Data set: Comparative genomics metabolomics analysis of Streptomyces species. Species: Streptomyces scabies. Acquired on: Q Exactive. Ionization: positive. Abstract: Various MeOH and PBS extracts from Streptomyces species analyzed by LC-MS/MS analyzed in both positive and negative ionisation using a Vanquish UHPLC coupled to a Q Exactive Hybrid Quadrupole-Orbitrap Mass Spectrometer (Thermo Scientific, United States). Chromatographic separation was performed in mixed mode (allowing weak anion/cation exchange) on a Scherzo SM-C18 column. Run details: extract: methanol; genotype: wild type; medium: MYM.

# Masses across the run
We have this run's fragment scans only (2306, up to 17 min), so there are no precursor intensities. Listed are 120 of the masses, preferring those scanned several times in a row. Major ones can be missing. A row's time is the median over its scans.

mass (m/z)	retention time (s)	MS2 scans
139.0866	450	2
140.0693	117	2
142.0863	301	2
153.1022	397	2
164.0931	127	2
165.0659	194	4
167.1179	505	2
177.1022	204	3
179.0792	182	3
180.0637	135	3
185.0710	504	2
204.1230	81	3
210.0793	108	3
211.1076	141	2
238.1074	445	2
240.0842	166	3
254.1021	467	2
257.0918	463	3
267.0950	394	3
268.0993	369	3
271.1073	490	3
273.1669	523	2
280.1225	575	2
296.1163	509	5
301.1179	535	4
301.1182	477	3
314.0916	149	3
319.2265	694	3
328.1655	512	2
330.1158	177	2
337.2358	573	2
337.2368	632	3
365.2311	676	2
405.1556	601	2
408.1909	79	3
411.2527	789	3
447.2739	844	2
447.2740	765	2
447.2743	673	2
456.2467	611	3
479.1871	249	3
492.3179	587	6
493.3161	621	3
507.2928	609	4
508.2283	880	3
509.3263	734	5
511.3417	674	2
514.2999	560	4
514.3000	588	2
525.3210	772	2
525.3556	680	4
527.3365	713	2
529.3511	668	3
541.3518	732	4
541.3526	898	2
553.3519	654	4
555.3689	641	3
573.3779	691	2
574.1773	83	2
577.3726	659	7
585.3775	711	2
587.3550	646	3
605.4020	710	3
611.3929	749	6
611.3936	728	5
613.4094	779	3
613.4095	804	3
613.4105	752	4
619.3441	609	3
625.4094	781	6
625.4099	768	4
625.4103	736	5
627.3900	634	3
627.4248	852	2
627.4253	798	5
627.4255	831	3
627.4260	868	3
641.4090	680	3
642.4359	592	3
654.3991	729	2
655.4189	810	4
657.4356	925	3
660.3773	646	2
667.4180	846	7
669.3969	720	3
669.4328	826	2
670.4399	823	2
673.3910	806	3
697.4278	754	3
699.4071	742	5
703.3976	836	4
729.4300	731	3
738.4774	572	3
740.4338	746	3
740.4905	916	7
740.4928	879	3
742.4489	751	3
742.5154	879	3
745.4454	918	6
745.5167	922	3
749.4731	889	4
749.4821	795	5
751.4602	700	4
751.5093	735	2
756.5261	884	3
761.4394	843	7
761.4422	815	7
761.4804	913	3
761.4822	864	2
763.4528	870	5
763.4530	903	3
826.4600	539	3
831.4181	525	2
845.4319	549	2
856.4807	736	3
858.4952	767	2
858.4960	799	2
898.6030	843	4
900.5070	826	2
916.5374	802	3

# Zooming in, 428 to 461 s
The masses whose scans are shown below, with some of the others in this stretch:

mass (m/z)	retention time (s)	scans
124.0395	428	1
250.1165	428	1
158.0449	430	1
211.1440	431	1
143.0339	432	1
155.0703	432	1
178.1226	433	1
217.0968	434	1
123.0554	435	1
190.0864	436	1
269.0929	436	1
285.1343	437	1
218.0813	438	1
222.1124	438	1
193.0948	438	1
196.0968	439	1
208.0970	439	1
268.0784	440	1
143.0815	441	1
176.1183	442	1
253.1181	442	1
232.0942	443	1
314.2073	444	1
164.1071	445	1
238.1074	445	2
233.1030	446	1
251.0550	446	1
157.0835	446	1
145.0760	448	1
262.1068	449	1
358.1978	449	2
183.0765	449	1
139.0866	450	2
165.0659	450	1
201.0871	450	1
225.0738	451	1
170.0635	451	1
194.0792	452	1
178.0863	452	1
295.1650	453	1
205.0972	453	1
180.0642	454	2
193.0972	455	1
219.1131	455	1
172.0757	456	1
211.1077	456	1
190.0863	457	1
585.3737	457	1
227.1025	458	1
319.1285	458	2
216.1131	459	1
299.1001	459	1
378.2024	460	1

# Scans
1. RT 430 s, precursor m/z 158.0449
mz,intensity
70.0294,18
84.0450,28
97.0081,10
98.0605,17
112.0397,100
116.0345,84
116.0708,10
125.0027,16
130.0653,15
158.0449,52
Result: Ion formula C6H8NO4+; adduct and structure open. Estimated probability 0.99.
Assigned peaks: m/z 158.0449 precursor; m/z 116.0345 C4H6NO3+ loss of C2H2O; m/z 112.0397 C5H6NO2+ loss of CH2O2; m/z 84.0450 C4H6NO+ loss of C2H2O3; m/z 70.0294 C3H4NO+ loss of C3H4O3
Structure candidates, most likely first: 3-hydroxy-2-(2-oxopropanoylamino)propanoic acid, CC(=O)C(=O)NC(CO)C(=O)O as [M+H-H2O]+, p=8%; 2-(ethynylamino)butanedioic acid, C#CNC(CC(=O)O)C(=O)O as [M+H]+, p=8%; Clavam-2-carboxylate, O=C(O)C1CN2C(=O)CC2O1 as [M+H]+, p=4%; none of these, p=80%

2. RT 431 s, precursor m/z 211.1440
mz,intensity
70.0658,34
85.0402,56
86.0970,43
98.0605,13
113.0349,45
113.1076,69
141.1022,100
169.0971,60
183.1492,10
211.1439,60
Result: Ion formula C11H19N2O2+; adduct and structure open. Estimated probability 1.00. Class: Carboxylic acids and derivatives.
Assigned peaks: m/z 211.1439 precursor; m/z 183.1492 C10H19N2O+ loss of CO; m/z 169.0971 C8H13N2O2+ loss of C3H6; m/z 141.1022 C7H13N2O+ loss of C4H6O; m/z 113.1076 C6H13N2+ loss of C5H6O2; m/z 113.0349 C4H5N2O2+ loss of C7H14; m/z 98.0605 C5H8NO+; m/z 86.0970 C5H12N+; m/z 85.0402 C3H5N2O+; m/z 70.0658 C4H8N+

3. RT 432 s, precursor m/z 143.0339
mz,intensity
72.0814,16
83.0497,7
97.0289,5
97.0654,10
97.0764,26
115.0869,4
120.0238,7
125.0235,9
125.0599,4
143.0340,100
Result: C6H7O4+; most likely C6H6O4 as [M+H]+. No structure assigned.

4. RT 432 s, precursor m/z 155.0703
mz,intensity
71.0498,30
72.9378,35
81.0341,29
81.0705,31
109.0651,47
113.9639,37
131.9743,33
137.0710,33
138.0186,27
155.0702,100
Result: Precursor loses CH2O2 to 109.0651, C2H2O3 to 81.0705. By mass alone: 109.0651 C7H9O+.

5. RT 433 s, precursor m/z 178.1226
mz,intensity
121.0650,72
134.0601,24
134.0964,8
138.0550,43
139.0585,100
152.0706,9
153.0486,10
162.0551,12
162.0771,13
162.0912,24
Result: Best ion formula, uncertain: C11H16NO+. Some main peaks are unassigned, so the spectrum may be mixed.

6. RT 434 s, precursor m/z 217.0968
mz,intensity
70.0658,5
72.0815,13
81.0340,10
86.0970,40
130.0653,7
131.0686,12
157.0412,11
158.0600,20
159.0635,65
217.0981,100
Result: Best ion formula, uncertain: C12H13N2O2+. Another ion of the same compound would help confirm this.

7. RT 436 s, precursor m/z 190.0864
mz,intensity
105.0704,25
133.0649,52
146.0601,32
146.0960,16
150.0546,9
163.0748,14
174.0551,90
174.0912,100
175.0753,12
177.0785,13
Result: Ion formula C11H12NO2+; adduct and structure open. Estimated probability 0.96.
Assigned peaks: m/z 177.0785 C10H11NO2+•; m/z 174.0551 C10H8NO2+ loss of CH4; m/z 163.0748 C10H11O2+ loss of HCN; m/z 150.0546 C8H8NO2+ loss of C3H4; m/z 146.0960 C10H12N+ loss of CO2; m/z 146.0601 C9H8NO+ loss of C2H4O; m/z 133.0649 C9H9O+ loss of C2H3NO; m/z 105.0704 C8H9+ loss of C3H3NO2

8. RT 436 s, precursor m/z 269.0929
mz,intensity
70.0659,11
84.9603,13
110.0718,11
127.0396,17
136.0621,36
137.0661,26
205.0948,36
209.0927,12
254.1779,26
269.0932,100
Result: Best ion formula, uncertain: C10H18N2NaO3S+. Another ion of the same compound would help confirm this.

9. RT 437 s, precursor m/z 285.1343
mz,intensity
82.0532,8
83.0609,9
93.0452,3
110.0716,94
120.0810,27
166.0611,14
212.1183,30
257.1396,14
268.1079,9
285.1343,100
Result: C15H17N4O2+; most likely C15H16N4O2 as [M+H]+. No structure assigned. Estimated probability 0.85. Class: Carboxylic acids and derivatives.
Assigned peaks: m/z 285.1343 precursor; m/z 268.1079 C15H14N3O2+ loss of NH3; m/z 257.1396 C14H17N4O+ loss of CO; m/z 212.1183 C13H14N3+ loss of C2H3NO2; m/z 166.0611 C7H8N3O2+; m/z 120.0810 C8H10N+; m/z 110.0716 C5H8N3+; m/z 83.0609 C4H7N2+
Structure candidates, most likely first: CYCLO(-HIS-PHE), O=C1NC(Cc2cnc[nH]2)C(=O)NC1Cc1ccccc1 as [M+H]+, p=58%; Phe-his, NC(Cc1ccccc1)C(=O)NC(Cc1cnc[nH]1)C(=O)O as [M+H-H2O]+, p=9%; none of these, p=33%

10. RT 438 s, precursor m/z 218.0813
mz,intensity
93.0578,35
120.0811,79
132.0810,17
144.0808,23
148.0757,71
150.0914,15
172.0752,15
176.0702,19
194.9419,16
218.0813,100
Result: C12H12NO3+; most likely C12H11NO3 as [M+H]+. No structure assigned. Estimated probability 0.80.
Assigned peaks: m/z 218.0813 precursor; m/z 176.0702 C10H10NO2+ loss of C2H2O; m/z 172.0752 C11H10NO+ loss of CH2O2; m/z 148.0757 C9H10NO+ loss of C3H2O2; m/z 144.0808 C10H10N+ loss of C2H2O3; m/z 132.0810 C9H10N+ loss of C3H2O3; m/z 120.0811 C8H10N+ loss of C4H2O3; m/z 93.0578 C6H7N+•

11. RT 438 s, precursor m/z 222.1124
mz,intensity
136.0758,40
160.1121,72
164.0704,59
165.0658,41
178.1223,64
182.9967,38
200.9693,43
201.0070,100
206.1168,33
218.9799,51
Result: C12H16NO3+; most likely C12H15NO3 as [M+H]+. No structure assigned.

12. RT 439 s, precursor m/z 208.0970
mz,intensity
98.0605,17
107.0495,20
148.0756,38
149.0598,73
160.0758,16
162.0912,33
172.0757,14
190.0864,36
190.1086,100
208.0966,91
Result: C11H14NO3+; most likely C11H13NO3 as [M+H]+. No structure assigned. Estimated probability 0.96.
Assigned peaks: m/z 208.0966 precursor; m/z 190.0864 C11H12NO2+ loss of H2O; m/z 172.0757 C11H10NO+ loss of 2 H2O; m/z 162.0912 C10H12NO+ loss of CH2O2; m/z 160.0758 C10H10NO+ loss of CH4O2; m/z 149.0598 C9H9O2+ loss of C2H5NO; m/z 148.0756 C9H10NO+ loss of C2H4O2; m/z 107.0495 C7H7O+; m/z 98.0605 C5H8NO+

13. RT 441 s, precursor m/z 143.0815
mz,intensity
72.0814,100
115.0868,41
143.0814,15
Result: C6H11N2O2+; most likely C6H10N2O2 as [M+H]+. No structure assigned. Estimated probability 0.78.
Assigned peaks: m/z 143.0814 precursor; m/z 115.0868 C5H11N2O+ loss of CO; m/z 72.0814 C4H10N+ loss of C2HNO2

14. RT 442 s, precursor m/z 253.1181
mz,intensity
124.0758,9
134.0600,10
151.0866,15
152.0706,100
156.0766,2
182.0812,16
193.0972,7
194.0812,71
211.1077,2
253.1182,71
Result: C12H17N2O4+; most likely C12H16N2O4 as [M+H]+. No structure assigned. Estimated probability 0.97. Class: Pyridines and derivatives.
Assigned peaks: m/z 253.1182 precursor; m/z 194.0812 C10H12NO3+ loss of C2H5NO; m/z 193.0972 C10H13N2O2+ loss of C2H4O2; m/z 182.0812 C9H12NO3+ loss of C3H5NO; m/z 152.0706 C8H10NO2+; m/z 151.0866 C8H11N2O+; m/z 134.0600 C8H8NO+; m/z 124.0758 C7H10NO+
Structure candidates for C12H16N2O4 [M+H]+, most likely first: CC(=O)NCc1c(COC(C)=O)cnc(C)c1O (in silico), p=20%; CC(=O)NCc1c(CO)cnc(C)c1OC(C)=O, p=3%; none of these, p=77%

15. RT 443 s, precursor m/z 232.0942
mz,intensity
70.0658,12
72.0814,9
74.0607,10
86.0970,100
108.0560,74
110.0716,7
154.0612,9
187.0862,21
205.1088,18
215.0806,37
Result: Ion formula C11H15NNaO3+; adduct and structure open. Another ion of the same compound would help confirm this.

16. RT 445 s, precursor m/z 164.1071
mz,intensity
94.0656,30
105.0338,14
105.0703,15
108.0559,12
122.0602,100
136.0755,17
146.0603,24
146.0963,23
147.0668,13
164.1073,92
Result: Ion formula C10H14NO+; adduct and structure open. Estimated probability 1.00.
Assigned peaks: m/z 164.1073 precursor; m/z 146.0963 C10H12N+ loss of H2O; m/z 136.0755 C8H10NO+ loss of C2H4; m/z 122.0602 C7H8NO+ loss of C3H6; m/z 105.0703 C8H9+ loss of C2H5NO; m/z 105.0338 C7H5O+ loss of C3H9N; m/z 94.0656 C6H8N+ loss of C4H6O

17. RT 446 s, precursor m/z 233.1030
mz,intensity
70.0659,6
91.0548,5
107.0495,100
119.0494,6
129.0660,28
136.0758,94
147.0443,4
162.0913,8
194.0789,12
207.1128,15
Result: Candidate ion formulas, none certain: C11H13N4O2+, score 0.54. Assuming C11H13N4O2+: assigned product ions: 162.0913 C10H12NO+, 136.0758 C8H10NO+, 129.0660 C5H9N2O2+, 119.0494 C8H7O+, 107.0495 C7H7O+, 91.0548 C7H7+, 70.0659 C4H8N+.

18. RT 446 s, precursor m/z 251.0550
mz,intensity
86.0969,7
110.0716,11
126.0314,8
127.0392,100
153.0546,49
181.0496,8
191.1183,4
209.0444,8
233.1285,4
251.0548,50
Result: C12H11O6+; most likely C12H10O6 as [M+H]+. No structure assigned. Estimated probability 0.95.
Assigned peaks: m/z 251.0548 precursor; m/z 209.0444 C10H9O5+ loss of C2H2O; m/z 181.0496 C9H9O4+ loss of C3H2O2; m/z 153.0546 C8H9O3+ loss of C4H2O3; m/z 127.0392 C6H7O3+
Structure candidates for C12H10O6 [M+H]+, most likely first: Diphlorethol, Oc1cc(O)cc(Oc2c(O)cc(O)cc2O)c1, p=8%; Oc1cc(O)cc(OOc2cc(O)cc(O)c2)c1 (in silico), p=4%; none of these, p=88%

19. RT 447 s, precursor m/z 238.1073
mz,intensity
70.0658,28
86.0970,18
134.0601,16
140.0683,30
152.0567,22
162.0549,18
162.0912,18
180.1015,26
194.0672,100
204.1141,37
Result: Best ion formula, uncertain: C12H16NO4+. This spectrum alone may not be enough to confirm it. Some main peaks are unassigned, so the spectrum may be mixed.

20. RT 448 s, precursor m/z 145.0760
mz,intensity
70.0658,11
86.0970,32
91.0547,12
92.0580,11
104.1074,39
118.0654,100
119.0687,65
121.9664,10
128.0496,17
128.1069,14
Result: C9H9N2+; most likely C9H8N2 as [M+H]+. No structure assigned. Some main peaks are unassigned, so the spectrum may be mixed.

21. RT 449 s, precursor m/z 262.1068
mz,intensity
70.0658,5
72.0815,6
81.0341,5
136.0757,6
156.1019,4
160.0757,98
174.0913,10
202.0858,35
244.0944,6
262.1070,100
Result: Best ion formula, uncertain: C14H16NO4+. Estimated probability 0.58.
Assigned peaks: m/z 262.1070 precursor; m/z 202.0858 C12H12NO2+ loss of C2H4O2; m/z 174.0913 C11H12NO+ loss of C3H4O3; m/z 160.0757 C10H10NO+; m/z 136.0757 C8H10NO+; m/z 81.0341 C5H5O+; m/z 72.0815 C4H10N+; m/z 70.0658 C4H8N+

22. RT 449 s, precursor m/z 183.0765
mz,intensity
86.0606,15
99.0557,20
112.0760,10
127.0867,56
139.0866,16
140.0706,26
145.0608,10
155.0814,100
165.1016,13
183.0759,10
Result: Ion formula C8H11N2O3+; adduct and structure open. Estimated probability 1.00.
Assigned peaks: m/z 183.0759 precursor; m/z 155.0814 C7H11N2O2+ loss of CO; m/z 145.0608 C5H9N2O3+ loss of C3H2; m/z 140.0706 C7H10NO2+ loss of HNCO; m/z 139.0866 C7H11N2O+ loss of CO2; m/z 127.0867 C6H11N2O+ loss of C2O2; m/z 112.0760 C6H10NO+ loss of C2HNO2; m/z 99.0557 C4H7N2O+ loss of C4H4O2; m/z 86.0606 C4H8NO+ loss of C4H3NO2

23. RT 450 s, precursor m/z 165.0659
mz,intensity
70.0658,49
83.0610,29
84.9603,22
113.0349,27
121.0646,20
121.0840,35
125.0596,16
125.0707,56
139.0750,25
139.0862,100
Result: Best ion formula, uncertain: C8H9N2O2+.

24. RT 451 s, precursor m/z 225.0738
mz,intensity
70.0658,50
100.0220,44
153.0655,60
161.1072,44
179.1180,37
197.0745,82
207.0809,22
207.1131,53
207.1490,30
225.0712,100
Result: Unassigned.

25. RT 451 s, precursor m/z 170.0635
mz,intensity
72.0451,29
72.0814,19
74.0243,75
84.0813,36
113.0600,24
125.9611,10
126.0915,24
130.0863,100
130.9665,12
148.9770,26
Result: By mass alone: 84.0813 C5H10N+.

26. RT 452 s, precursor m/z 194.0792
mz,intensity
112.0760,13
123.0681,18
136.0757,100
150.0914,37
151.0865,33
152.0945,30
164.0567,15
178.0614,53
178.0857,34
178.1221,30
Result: By mass alone: 164.0567 C6H6N5O+, 112.0760 C6H10NO+.

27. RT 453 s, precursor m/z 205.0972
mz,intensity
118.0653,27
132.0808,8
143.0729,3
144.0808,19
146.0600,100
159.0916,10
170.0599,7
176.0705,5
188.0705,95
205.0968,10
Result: [M+H]+, C11H12N2O2, NC(Cc1c[nH]c2ccccc12)C(=O)O, Tryptophan [level 2] Could also be O=C(O)CNCc1c[nH]c2ccccc12. Class: Indoles and derivatives.
Assigned peaks: m/z 205.0968 precursor; m/z 188.0705 C11H10NO2+ loss of NH3; m/z 170.0599 C11H8NO+ loss of H2O + NH3; m/z 159.0916 C10H11N2+ loss of CH2O2; m/z 146.0600 C9H8NO+ loss of C2H5NO; m/z 144.0808 C10H10N+ loss of CH3NO2; m/z 132.0808 C9H10N+ loss of C2H3NO2; m/z 118.0653 C8H8N+ loss of C3H5NO2

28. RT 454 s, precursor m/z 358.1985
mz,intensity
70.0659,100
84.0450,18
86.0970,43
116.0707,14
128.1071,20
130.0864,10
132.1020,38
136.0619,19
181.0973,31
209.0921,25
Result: C16H28N3O6+; most likely C16H27N3O6 as [M+H]+. No structure assigned. Estimated probability 0.96.
Assigned peaks: m/z 209.0921 C10H13N2O3+; m/z 181.0973 C9H13N2O2+; m/z 132.1020 C6H14NO2+; m/z 130.0864 C6H12NO2+; m/z 128.1071 C7H14NO+; m/z 116.0707 C5H10NO2+; m/z 86.0970 C5H12N+; m/z 84.0450 C4H6NO+; m/z 70.0659 C4H8N+
Structure candidates for C16H27N3O6 [M+H]+, most likely first: Glu-Pro-Ile, CCC(C)C(NC(=O)C1CCCN1C(=O)C(N)CCC(=O)O)C(=O)O, p=15%; Glu-Pro-Leu, CC(C)CC(NC(=O)C1CCCN1C(=O)C(N)CCC(=O)O)C(=O)O, p=8%; Glu-Ile-Pro, CCC(C)C(NC(=O)C(N)CCC(=O)O)C(=O)N1CCCC1C(=O)O, p=6%; none of these, p=71%

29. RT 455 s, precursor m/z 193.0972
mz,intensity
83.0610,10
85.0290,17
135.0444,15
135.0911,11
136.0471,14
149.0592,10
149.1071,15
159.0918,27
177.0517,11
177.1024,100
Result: Ion formula C10H13N2O2+; adduct and structure open. Another ion of the same compound would help confirm this.

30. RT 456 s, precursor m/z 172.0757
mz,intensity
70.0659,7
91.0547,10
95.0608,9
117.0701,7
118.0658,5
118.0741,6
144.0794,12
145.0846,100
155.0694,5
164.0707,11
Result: Ion formula C11H10NO+; adduct and structure open. Another ion of the same compound would help confirm this. Some main peaks are unassigned, so the spectrum may be mixed.

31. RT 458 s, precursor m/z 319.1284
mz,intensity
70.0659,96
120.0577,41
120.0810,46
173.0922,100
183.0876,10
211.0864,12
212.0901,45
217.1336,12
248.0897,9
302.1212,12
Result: Best ion formula, uncertain: C16H19N2O5+. Another ion of the same compound would help confirm this. Estimated probability 0.78.
Assigned peaks: m/z 217.1336 C13H17N2O+; m/z 211.0864 C13H11N2O+; m/z 173.0922 C7H13N2O3+; m/z 120.0810 C8H10N+; m/z 120.0577 C8H8O+•; m/z 70.0659 C4H8N+

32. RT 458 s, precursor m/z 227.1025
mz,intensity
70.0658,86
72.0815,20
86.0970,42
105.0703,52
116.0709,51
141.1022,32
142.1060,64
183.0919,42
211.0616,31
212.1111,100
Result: C10H15N2O4+; most likely C10H14N2O4 as [M+H]+. No structure assigned. Estimated probability 0.81. Class: Carboxylic acids and derivatives. This scan alone may not settle the call.
Assigned peaks: m/z 141.1022 C7H13N2O+ loss of C3H2O3; m/z 116.0709 C5H10NO2+; m/z 105.0703 C8H9+; m/z 86.0970 C5H12N+; m/z 72.0815 C4H10N+; m/z 70.0658 C4H8N+

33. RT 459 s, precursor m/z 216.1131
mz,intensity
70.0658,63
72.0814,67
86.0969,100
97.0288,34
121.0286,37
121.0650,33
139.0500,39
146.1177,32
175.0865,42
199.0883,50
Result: Ion formula C12H14N3O+; adduct and structure open. Another ion of the same compound would help confirm this.

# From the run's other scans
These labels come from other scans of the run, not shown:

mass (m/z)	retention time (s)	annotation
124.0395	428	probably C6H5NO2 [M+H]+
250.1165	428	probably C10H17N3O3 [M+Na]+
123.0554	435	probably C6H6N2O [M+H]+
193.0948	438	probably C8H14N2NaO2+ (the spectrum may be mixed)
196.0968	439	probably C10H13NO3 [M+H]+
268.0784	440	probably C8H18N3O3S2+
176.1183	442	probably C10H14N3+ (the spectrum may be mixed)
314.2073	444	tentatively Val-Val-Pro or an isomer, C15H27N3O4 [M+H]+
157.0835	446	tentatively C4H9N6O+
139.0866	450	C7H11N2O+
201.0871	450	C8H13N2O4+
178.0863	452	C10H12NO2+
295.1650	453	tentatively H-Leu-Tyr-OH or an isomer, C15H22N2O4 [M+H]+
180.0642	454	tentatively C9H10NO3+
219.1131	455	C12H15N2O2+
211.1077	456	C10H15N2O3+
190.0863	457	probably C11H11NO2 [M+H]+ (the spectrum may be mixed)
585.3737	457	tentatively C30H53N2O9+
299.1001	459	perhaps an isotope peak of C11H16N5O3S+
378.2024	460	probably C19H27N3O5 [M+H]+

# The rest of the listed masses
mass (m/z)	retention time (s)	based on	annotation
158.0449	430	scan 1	C6H8NO4+
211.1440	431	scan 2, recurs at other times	C11H19N2O2+ (perhaps background, or a peak's tail)
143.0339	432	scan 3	probably C6H6O4 [M+H]+
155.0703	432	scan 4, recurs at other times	not assigned (perhaps background, or a peak's tail)
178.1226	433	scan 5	tentatively C11H16NO+ (the spectrum may be mixed)
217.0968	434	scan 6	tentatively C12H13N2O2+
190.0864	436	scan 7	C11H12NO2+
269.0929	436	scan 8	tentatively C10H18N2NaO3S+
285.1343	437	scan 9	probably C15H16N4O2 [M+H]+
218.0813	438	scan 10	probably C12H11NO3 [M+H]+
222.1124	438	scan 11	probably C12H15NO3 [M+H]+
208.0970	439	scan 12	probably C11H13NO3 [M+H]+
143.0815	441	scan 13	probably C6H10N2O2 [M+H]+
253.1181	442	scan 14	probably C12H16N2O4 [M+H]+
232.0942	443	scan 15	probably C11H15NNaO3+
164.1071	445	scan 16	C10H14NO+
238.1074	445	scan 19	tentatively C12H16NO4+ (the spectrum may be mixed)
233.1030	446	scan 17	not assigned
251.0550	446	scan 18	probably C12H10O6 [M+H]+
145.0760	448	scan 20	probably C9H8N2 [M+H]+ (the spectrum may be mixed)
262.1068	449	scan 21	tentatively C14H16NO4+
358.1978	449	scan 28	probably C16H27N3O6 [M+H]+
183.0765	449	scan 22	C8H11N2O3+
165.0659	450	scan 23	tentatively C8H9N2O2+
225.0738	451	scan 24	not assigned
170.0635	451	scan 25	not assigned
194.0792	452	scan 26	not assigned
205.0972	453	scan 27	putatively Tryptophan or an isomer, C11H12N2O2 [M+H]+
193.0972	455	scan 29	probably C10H13N2O2+
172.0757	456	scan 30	probably C11H10NO+ (the spectrum may be mixed)
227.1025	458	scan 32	probably C10H14N2O4 [M+H]+
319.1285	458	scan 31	tentatively C16H19N2O5+
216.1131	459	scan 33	probably C12H14N3O+